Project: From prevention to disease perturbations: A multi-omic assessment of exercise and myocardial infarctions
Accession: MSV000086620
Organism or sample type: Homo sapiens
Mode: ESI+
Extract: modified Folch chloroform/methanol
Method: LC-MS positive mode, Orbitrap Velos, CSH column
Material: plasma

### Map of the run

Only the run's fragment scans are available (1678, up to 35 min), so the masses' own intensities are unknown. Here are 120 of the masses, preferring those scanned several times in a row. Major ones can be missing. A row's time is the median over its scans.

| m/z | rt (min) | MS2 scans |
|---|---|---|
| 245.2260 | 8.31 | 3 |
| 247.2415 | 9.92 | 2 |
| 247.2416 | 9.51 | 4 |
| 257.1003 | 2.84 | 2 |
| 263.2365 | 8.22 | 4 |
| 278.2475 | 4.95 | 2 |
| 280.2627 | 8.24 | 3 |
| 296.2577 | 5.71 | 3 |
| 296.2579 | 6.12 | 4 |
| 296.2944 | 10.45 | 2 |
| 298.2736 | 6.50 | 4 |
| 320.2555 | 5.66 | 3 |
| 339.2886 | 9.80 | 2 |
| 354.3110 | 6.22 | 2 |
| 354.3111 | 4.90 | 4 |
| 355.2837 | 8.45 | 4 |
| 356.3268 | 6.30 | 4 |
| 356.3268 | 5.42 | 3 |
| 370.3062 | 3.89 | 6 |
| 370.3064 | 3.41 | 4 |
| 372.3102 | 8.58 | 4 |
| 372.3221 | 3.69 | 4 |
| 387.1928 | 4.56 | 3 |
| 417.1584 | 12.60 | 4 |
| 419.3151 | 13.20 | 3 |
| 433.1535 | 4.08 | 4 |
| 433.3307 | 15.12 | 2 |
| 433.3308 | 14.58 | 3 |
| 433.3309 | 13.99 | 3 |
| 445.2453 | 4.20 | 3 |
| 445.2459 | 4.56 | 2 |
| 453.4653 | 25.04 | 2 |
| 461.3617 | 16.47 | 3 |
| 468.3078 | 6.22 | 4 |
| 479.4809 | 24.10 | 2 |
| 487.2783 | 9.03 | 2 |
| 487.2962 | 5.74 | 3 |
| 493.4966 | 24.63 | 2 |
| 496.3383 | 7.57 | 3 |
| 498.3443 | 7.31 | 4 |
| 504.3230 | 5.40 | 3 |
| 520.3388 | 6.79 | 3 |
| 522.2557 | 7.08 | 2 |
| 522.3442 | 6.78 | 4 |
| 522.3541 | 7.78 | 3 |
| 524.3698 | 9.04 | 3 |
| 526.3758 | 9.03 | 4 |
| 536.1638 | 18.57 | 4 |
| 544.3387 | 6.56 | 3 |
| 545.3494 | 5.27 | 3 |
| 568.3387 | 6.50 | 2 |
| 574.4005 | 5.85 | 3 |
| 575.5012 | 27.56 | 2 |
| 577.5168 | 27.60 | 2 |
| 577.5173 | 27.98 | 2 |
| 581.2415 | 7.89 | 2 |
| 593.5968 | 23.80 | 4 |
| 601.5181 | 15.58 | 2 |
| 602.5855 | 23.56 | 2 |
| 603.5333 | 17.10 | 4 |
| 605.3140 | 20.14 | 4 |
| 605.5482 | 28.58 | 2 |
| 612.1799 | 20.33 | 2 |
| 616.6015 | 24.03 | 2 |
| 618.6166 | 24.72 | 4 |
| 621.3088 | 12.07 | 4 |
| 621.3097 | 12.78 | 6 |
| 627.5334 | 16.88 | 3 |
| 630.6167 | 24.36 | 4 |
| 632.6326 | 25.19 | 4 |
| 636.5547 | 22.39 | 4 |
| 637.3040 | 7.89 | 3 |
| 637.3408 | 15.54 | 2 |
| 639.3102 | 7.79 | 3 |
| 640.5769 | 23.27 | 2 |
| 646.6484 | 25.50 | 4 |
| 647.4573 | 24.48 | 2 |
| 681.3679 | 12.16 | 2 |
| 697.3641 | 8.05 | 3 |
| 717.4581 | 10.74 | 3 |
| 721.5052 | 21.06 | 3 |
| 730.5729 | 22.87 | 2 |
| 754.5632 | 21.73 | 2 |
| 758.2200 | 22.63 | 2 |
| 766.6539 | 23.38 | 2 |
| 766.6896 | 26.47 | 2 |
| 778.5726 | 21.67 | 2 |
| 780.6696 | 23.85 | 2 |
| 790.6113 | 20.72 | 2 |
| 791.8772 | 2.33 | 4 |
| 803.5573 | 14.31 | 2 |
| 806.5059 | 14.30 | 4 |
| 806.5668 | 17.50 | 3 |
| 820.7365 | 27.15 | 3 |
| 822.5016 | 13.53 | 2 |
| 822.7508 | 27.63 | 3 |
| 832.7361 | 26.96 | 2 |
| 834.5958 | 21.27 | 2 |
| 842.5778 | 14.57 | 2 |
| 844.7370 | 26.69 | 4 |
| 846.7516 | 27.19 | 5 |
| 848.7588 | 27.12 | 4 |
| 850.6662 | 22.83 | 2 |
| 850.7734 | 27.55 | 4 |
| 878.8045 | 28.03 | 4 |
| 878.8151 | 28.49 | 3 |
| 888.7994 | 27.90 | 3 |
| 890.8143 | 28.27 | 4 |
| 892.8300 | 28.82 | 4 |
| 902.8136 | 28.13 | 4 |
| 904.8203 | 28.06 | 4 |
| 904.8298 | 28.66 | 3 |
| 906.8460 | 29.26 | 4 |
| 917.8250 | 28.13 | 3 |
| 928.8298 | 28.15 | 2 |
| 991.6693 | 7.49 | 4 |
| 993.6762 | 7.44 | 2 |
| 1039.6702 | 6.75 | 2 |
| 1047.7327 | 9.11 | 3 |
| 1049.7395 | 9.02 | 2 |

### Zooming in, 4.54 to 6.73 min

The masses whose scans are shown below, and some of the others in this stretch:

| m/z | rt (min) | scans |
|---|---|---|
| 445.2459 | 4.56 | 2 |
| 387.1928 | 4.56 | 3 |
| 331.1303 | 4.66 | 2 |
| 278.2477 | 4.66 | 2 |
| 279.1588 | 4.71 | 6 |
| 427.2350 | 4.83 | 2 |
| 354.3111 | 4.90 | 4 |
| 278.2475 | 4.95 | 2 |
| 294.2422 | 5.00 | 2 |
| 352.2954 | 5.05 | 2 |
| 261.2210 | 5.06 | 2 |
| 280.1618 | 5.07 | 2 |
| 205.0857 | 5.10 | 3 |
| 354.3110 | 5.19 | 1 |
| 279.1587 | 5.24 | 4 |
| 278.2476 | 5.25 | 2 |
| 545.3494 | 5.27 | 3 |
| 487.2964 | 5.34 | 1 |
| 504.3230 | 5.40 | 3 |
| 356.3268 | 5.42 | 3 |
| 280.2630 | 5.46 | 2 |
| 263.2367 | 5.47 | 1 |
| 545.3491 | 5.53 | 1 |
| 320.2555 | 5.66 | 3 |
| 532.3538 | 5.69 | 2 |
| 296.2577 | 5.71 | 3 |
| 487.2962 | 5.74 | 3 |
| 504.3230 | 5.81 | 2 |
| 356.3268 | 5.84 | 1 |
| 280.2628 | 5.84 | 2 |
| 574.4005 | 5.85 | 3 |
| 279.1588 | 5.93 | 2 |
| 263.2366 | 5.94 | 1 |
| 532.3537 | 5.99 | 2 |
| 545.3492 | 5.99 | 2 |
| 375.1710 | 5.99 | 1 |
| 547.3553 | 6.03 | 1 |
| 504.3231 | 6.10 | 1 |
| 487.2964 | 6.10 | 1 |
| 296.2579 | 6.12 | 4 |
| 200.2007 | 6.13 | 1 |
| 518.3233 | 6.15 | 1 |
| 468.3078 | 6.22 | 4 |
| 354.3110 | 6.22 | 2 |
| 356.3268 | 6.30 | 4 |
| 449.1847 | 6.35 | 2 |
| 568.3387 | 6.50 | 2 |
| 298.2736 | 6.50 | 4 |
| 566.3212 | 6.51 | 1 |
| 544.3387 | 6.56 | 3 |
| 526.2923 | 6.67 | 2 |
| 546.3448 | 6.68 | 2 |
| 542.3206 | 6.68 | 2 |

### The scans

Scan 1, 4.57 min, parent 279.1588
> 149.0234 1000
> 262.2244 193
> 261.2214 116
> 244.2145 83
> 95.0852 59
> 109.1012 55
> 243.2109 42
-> Likely formula C16H22O4 ([M+H]+, ion C16H23O4+).
Assigned peaks: 95.0852 C7H11+; 109.1012 C8H13+; 149.0234 C8H5O3+

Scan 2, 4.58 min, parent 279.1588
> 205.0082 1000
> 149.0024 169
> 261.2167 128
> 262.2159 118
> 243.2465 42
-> The ion is C16H23O4+. A better scan would help confirm this. Some main peaks are unassigned, so the spectrum may be mixed.

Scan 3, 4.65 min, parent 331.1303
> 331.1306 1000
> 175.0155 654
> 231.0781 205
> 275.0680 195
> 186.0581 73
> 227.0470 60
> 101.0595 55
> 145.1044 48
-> Tentative composition C15H24O6P+.
Assigned peaks: 101.0595 C5H9O2+; 175.0155 C6H8O4P+; 227.0470 C10H12O4P+; 231.0781 C10H16O4P+; 275.0680 C11H16O6P+ (C4H8 lost); 331.1306 precursor
Ranked candidates for C15H23O6P [M+H]+: CCCCOP(=O)(OCC1(CO)COC1)Oc1ccccc1 (in silico) (15%); something else (85%)

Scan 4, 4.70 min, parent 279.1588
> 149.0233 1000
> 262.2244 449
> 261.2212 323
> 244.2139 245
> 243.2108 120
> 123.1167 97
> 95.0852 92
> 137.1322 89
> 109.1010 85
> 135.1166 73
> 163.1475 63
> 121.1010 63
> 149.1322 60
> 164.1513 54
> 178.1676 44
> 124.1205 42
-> Likely formula C16H22O4 ([M+H]+, ion C16H23O4+).

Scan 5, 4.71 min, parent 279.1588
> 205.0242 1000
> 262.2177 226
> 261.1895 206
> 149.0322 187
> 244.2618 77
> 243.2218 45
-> The ion is C16H23O4+. A better scan would help confirm this. Some main peaks are unassigned, so the spectrum may be mixed.

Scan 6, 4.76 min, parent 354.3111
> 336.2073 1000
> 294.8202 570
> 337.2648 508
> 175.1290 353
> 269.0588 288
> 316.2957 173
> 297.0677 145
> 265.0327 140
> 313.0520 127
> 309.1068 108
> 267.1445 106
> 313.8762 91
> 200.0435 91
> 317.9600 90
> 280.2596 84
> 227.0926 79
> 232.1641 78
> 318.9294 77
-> Reads as siloxane background ion. A better scan would help confirm this.

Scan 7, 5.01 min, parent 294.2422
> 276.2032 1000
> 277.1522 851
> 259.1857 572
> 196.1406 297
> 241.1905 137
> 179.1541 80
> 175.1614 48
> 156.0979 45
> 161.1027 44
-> Tentative composition C18H32NO2+. A better scan would help confirm this. Some main peaks are unassigned, so the spectrum may be mixed.

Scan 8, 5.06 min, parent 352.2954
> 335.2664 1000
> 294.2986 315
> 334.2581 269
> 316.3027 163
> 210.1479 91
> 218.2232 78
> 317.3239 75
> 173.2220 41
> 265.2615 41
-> Tentative composition C20H38N3O2+.

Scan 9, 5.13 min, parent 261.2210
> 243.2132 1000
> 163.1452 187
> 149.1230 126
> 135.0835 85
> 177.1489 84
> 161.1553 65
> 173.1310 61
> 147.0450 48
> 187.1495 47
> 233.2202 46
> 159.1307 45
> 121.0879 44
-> Tentative composition C18H29O+.

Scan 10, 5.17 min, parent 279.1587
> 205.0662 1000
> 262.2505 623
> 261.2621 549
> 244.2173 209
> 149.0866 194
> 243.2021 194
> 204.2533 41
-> The ion is C16H23O4+. A better scan would help confirm this. Some main peaks are unassigned, so the spectrum may be mixed.

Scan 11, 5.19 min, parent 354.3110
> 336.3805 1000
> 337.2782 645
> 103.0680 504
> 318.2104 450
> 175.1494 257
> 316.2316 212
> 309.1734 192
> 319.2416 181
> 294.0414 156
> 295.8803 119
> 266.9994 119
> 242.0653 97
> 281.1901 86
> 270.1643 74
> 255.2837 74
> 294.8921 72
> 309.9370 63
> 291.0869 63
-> Reads as siloxane background ion. A better scan would help confirm this.

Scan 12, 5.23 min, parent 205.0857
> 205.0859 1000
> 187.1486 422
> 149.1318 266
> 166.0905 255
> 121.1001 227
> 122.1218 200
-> Tentative composition C12H13O3+. A better scan would help confirm this.

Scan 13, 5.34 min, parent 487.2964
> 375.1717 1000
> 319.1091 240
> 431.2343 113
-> Tentatively CC(C)(C)c1cc2c(c(C(C)(C)C)c1)OP(=O)(O)Oc1c(cc(C(C)(C)C)cc1C(C)(C)C)C2 (C29H43O4P, [M+H]+). Likely class: Organic phosphoric acids and derivatives.
Assigned peaks: 319.1091 C17H20O4P+; 375.1717 C21H28O4P+; 431.2343 C25H36O4P+ (C4H8 lost)
Ranked candidates for C29H43O4P [M+H]+: CC(C)(C)c1cc2c(c(C(C)(C)C)c1)OP(=O)(O)Oc1c(cc(C(C)(C)C)cc1C(C)(C)C)C2 (54%); CC(C)(C)c1ccc2c(C(C)(C)C)c1Cc1c(C(C)(C)C)ccc(c1C(C)(C)C)OP(=O)(O)O2 (4%); COP1(=O)Oc2c(cc(C(C)(C)C)cc2C(C)(C)C)-c2cc(C(C)(C)C)cc(C(C)(C)C)c2O1 (4%); CC(C)(C)c1cc2c(c(C(C)(C)C)c1)Cc1c(cc(C(C)(C)C)cc1C(C)(C)C)OP(=O)(O)O2 (4%); something else (34%)

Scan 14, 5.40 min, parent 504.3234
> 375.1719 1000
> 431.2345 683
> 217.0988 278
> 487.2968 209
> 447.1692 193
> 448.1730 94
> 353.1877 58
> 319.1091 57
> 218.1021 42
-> Elutes with scan 13, and the two masses fit one molecule, C29H43O4P, as [M+H]+ there and [M+NH4]+ here. The ion is then C29H47NO4P+.
Assigned peaks: 217.0988 C10H18O3P+; 319.1091 C17H20O4P+; 353.1877 C19H30O4P+; 375.1719 C21H28O4P+; 431.2345 C25H36O4P+ (C4H11N lost); 487.2968 C29H44O4P+ (NH3 lost)
Ranked candidates for C29H43O4P [M+NH4]+: CC(C)(C)c1cc2c(c(C(C)(C)C)c1)OP(=O)(O)Oc1c(cc(C(C)(C)C)cc1C(C)(C)C)C2 (47%); something else (53%)

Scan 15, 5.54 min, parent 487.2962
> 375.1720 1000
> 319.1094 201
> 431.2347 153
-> Tentatively CC(C)(C)c1cc2c(c(C(C)(C)C)c1)OP(=O)(O)Oc1c(cc(C(C)(C)C)cc1C(C)(C)C)C2 (C29H43O4P, [M+H]+).
Assigned peaks: 319.1094 C17H20O4P+; 375.1720 C21H28O4P+; 431.2347 C25H36O4P+ (C4H8 lost)
Ranked candidates for C29H43O4P [M+H]+: CC(C)(C)c1cc2c(c(C(C)(C)C)c1)OP(=O)(O)Oc1c(cc(C(C)(C)C)cc1C(C)(C)C)C2 (54%); CC(C)(C)c1ccc2c(C(C)(C)C)c1Cc1c(C(C)(C)C)ccc(c1C(C)(C)C)OP(=O)(O)O2 (4%); COP1(=O)Oc2c(cc(C(C)(C)C)cc2C(C)(C)C)-c2cc(C(C)(C)C)cc(C(C)(C)C)c2O1 (4%); CC(C)(C)c1cc2c(c(C(C)(C)C)c1)Cc1c(cc(C(C)(C)C)cc1C(C)(C)C)OP(=O)(O)O2 (4%); something else (34%)

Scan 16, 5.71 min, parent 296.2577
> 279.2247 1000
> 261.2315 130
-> Tentative composition C18H34NO2+. A better scan would help confirm this. Some main peaks are unassigned, so the spectrum may be mixed.

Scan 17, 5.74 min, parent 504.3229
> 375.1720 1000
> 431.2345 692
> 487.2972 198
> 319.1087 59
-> Appears at about the same time as scan 15, and the two masses fit one molecule, C29H43O4P, as [M+H]+ there and [M+NH4]+ here. So this ion is probably C29H47NO4P+.
Assigned peaks: 319.1087 C17H20O4P+; 375.1720 C21H28O4P+; 431.2345 C25H36O4P+ (C4H11N lost); 487.2972 C29H44O4P+ (NH3 lost)
Ranked candidates for C29H43O4P [M+NH4]+: CC(C)(C)c1cc2c(c(C(C)(C)C)c1)OP(=O)(O)Oc1c(cc(C(C)(C)C)cc1C(C)(C)C)C2 (47%); something else (53%)

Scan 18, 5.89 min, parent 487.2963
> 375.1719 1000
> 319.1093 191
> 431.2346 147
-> Tentatively CC(C)(C)c1cc2c(c(C(C)(C)C)c1)OP(=O)(O)Oc1c(cc(C(C)(C)C)cc1C(C)(C)C)C2 (C29H43O4P, [M+H]+).
Assigned peaks: 319.1093 C17H20O4P+; 375.1719 C21H28O4P+; 431.2346 C25H36O4P+ (C4H8 lost)
Ranked candidates for C29H43O4P [M+H]+: CC(C)(C)c1cc2c(c(C(C)(C)C)c1)OP(=O)(O)Oc1c(cc(C(C)(C)C)cc1C(C)(C)C)C2 (54%); CC(C)(C)c1ccc2c(C(C)(C)C)c1Cc1c(C(C)(C)C)ccc(c1C(C)(C)C)OP(=O)(O)O2 (4%); COP1(=O)Oc2c(cc(C(C)(C)C)cc2C(C)(C)C)-c2cc(C(C)(C)C)cc(C(C)(C)C)c2O1 (4%); CC(C)(C)c1cc2c(c(C(C)(C)C)c1)Cc1c(cc(C(C)(C)C)cc1C(C)(C)C)OP(=O)(O)O2 (4%); something else (34%)

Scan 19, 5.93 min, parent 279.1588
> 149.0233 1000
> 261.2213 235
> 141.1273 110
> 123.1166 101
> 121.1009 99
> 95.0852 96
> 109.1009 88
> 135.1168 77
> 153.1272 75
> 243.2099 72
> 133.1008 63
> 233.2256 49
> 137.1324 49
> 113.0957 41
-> Likely formula C16H22O4 ([M+H]+, ion C16H23O4+). A better scan would help confirm this.
Assigned peaks: 95.0852 C7H11+; 109.1009 C8H13+; 113.0957 C7H13O+; 121.1009 C9H13+; 123.1166 C9H15+; 133.1008 C10H13+; 135.1168 C10H15+; 137.1324 C10H17+; 141.1273 C9H17O+; 149.0233 C8H5O3+; 153.1272 C10H17O+
Ranked candidates for C16H22O4 [M+H]+: Dibutyl phthalate, CCCCOC(=O)c1ccccc1C(=O)OCCCC (16%); Diisobutyl phthalate, CC(C)COC(=O)c1ccccc1C(=O)OCC(C)C (5%); Octyl hydrogen phthalate, CCCCCCCCOC(=O)c1ccccc1C(=O)O (4%); something else (75%)

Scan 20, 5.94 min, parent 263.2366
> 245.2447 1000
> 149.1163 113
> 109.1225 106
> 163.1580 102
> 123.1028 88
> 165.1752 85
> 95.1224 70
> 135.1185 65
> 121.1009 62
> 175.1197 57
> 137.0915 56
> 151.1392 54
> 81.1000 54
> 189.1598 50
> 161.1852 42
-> Tentative composition C18H31O+. A better scan would help confirm this. Some main peaks are unassigned, so the spectrum may be mixed.

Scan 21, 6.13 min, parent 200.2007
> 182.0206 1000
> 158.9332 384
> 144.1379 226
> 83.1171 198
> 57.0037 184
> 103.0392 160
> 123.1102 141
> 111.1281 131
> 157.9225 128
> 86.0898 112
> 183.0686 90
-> Tentative composition C12H26NO+. A better scan would help confirm this.

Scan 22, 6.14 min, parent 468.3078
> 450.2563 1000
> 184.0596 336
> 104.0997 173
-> The ion is C22H47NO7P+. A better scan would help confirm this. Some main peaks are unassigned, so the spectrum may be mixed.

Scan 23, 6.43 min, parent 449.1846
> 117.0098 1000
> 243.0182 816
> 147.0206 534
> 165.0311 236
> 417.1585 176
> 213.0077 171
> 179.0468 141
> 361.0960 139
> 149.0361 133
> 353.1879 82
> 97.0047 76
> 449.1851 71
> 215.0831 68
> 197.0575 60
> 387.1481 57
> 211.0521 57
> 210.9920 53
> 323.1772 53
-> Tentative composition C20H35O7P2+.
Assigned peaks: 97.0047 CH6O3P+; 147.0206 C5H8O3P+; 149.0361 C5H10O3P+; 165.0311 C5H10O4P+; 179.0468 C6H12O4P+; 210.9920 C5H9O5P2+; 211.0521 C10H12O3P+; 213.0077 C5H11O5P2+; 215.0831 C10H16O3P+; 243.0182 C6H13O6P2+; 323.1772 C18H28O3P+; 353.1879 C19H30O4P+ (CH5O3P lost); 361.0960 C15H23O6P2+ (C5H12O lost); 387.1481 C18H29O5P2+ (C2H6O2 lost); 417.1585 C19H31O6P2+ (CH4O lost); 449.1851 precursor

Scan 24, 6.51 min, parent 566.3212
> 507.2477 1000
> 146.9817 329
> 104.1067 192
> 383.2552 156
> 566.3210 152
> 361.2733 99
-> Likely the lipid LPC 20:4 (C28H50NO7P, [M+Na]+).
Assigned peaks: 104.1067 C5H14NO+; 146.9817 C2H5NaO4P+; 361.2733 C23H37O3+; 507.2477 C25H41NaO7P+ (C3H9N lost); 566.3210 precursor

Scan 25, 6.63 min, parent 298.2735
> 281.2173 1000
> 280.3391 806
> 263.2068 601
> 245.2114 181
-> Tentative composition C18H36NO2+. Some main peaks are unassigned, so the spectrum may be mixed.

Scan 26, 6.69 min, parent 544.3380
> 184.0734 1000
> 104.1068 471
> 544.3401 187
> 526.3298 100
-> Appears at about the same time as scan 24, and the two masses fit one molecule, C28H50NO7P, as [M+Na]+ there and [M+H]+ here. Level 3: LPC 20:4 | C28H50NO7P | [M+H]+. The chain is known only by its carbons and double bonds.
Assigned peaks: 104.1068 C5H14NO+; 184.0734 C5H15NO4P+; 526.3298 C28H49NO6P+ (H2O lost); 544.3401 precursor

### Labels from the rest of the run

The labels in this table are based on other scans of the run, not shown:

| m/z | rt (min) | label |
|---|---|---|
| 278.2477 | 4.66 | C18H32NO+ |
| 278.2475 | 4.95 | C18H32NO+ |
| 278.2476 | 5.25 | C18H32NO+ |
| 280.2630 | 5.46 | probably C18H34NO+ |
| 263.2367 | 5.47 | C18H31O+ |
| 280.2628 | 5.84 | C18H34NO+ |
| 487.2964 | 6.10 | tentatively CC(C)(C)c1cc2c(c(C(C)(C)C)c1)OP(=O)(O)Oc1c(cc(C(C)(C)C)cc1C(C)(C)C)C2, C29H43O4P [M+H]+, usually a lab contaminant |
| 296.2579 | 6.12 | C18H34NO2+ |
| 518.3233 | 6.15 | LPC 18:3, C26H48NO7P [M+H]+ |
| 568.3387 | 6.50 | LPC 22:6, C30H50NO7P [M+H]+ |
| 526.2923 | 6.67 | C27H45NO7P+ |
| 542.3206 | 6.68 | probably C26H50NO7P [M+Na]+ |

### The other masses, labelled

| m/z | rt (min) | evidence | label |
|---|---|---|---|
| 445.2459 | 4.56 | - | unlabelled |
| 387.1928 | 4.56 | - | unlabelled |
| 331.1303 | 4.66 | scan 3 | tentatively C15H24O6P+ |
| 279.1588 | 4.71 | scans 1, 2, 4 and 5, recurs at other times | probably C16H22O4 [M+H]+ (perhaps background, or a peak's tail) |
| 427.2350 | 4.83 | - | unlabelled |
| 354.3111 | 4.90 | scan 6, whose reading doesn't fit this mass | unlabelled |
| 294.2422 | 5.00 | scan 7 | tentatively C18H32NO2+ (the spectrum may be mixed) |
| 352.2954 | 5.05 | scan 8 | tentatively C20H38N3O2+ |
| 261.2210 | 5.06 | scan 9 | tentatively C18H29O+ |
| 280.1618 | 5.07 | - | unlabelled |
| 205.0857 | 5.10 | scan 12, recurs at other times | tentatively C12H13O3+ (perhaps background, or a peak's tail) |
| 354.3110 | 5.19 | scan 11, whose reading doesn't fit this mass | unlabelled |
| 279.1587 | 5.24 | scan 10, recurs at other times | probably C16H23O4+ (the spectrum may be mixed) (perhaps background, or a peak's tail) |
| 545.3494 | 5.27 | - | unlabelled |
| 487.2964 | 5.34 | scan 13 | tentatively CC(C)(C)c1cc2c(c(C(C)(C)C)c1)OP(=O)(O)Oc1c(cc(C(C)(C)C)cc1C(C)(C)C)C2, C29H43O4P [M+H]+, usually a lab contaminant |
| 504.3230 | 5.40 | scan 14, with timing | probably [M+NH4]+ of the molecule that gives 487.2964 (C29H43O4P), usually a lab contaminant |
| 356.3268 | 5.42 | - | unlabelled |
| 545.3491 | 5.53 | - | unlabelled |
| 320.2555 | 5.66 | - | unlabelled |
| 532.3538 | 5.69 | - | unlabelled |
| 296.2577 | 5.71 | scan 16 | tentatively C18H34NO2+ (the spectrum may be mixed) |
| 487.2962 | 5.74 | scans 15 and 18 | tentatively CC(C)(C)c1cc2c(c(C(C)(C)C)c1)OP(=O)(O)Oc1c(cc(C(C)(C)C)cc1C(C)(C)C)C2, C29H43O4P [M+H]+, usually a lab contaminant |
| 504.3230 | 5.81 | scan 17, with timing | probably [M+NH4]+ of the molecule that gives 487.2962 (C29H43O4P), usually a lab contaminant |
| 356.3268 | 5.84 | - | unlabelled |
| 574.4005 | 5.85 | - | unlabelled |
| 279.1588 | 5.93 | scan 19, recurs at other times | probably C16H22O4 [M+H]+ (perhaps background, or a peak's tail) |
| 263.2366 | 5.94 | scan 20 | tentatively C18H31O+ (the spectrum may be mixed) |
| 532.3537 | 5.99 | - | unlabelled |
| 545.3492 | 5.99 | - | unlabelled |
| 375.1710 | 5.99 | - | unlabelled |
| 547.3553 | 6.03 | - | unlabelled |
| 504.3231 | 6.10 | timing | probably [M+NH4]+ of the molecule that gives 487.2964 (C29H43O4P), usually a lab contaminant |
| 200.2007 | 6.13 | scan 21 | tentatively C12H26NO+ |
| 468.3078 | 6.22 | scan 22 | probably C22H47NO7P+ (the spectrum may be mixed) |
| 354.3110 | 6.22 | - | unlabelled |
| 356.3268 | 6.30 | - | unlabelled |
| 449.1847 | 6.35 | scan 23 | tentatively C20H35O7P2+ |
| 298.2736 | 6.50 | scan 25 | tentatively C18H36NO2+ (the spectrum may be mixed) |
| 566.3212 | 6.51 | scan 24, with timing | probably [M+Na]+ of the molecule that gives 544.3387 (LPC 20:4) |
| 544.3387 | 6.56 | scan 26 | LPC 20:4, C28H50NO7P [M+H]+ |
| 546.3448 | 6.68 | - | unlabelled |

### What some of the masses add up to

- At 5.34 min, 2 masses probably come from one molecule, tentatively CC(C)(C)c1cc2c(c(C(C)(C)C)c1)OP(=O)(O)Oc1c(cc(C(C)(C)C)cc1C(C)(C)C)C2 (C29H43O4P), usually a lab contaminant: 487.2964 [M+H]+ and 504.3230 [M+NH4]+.
- At 5.74 min, 2 masses probably come from one molecule, tentatively CC(C)(C)c1cc2c(c(C(C)(C)C)c1)OP(=O)(O)Oc1c(cc(C(C)(C)C)cc1C(C)(C)C)C2 (C29H43O4P), usually a lab contaminant: 487.2962 [M+H]+ and 504.3230 [M+NH4]+.
- At 6.10 min, 2 masses probably come from one molecule, tentatively CC(C)(C)c1cc2c(c(C(C)(C)C)c1)OP(=O)(O)Oc1c(cc(C(C)(C)C)cc1C(C)(C)C)C2 (C29H43O4P), usually a lab contaminant: 487.2964 [M+H]+ and 504.3231 [M+NH4]+.
- At 6.56 min, 2 masses probably come from one molecule, LPC 20:4 (C28H50NO7P): 544.3387 [M+H]+ and 566.3212 [M+Na]+.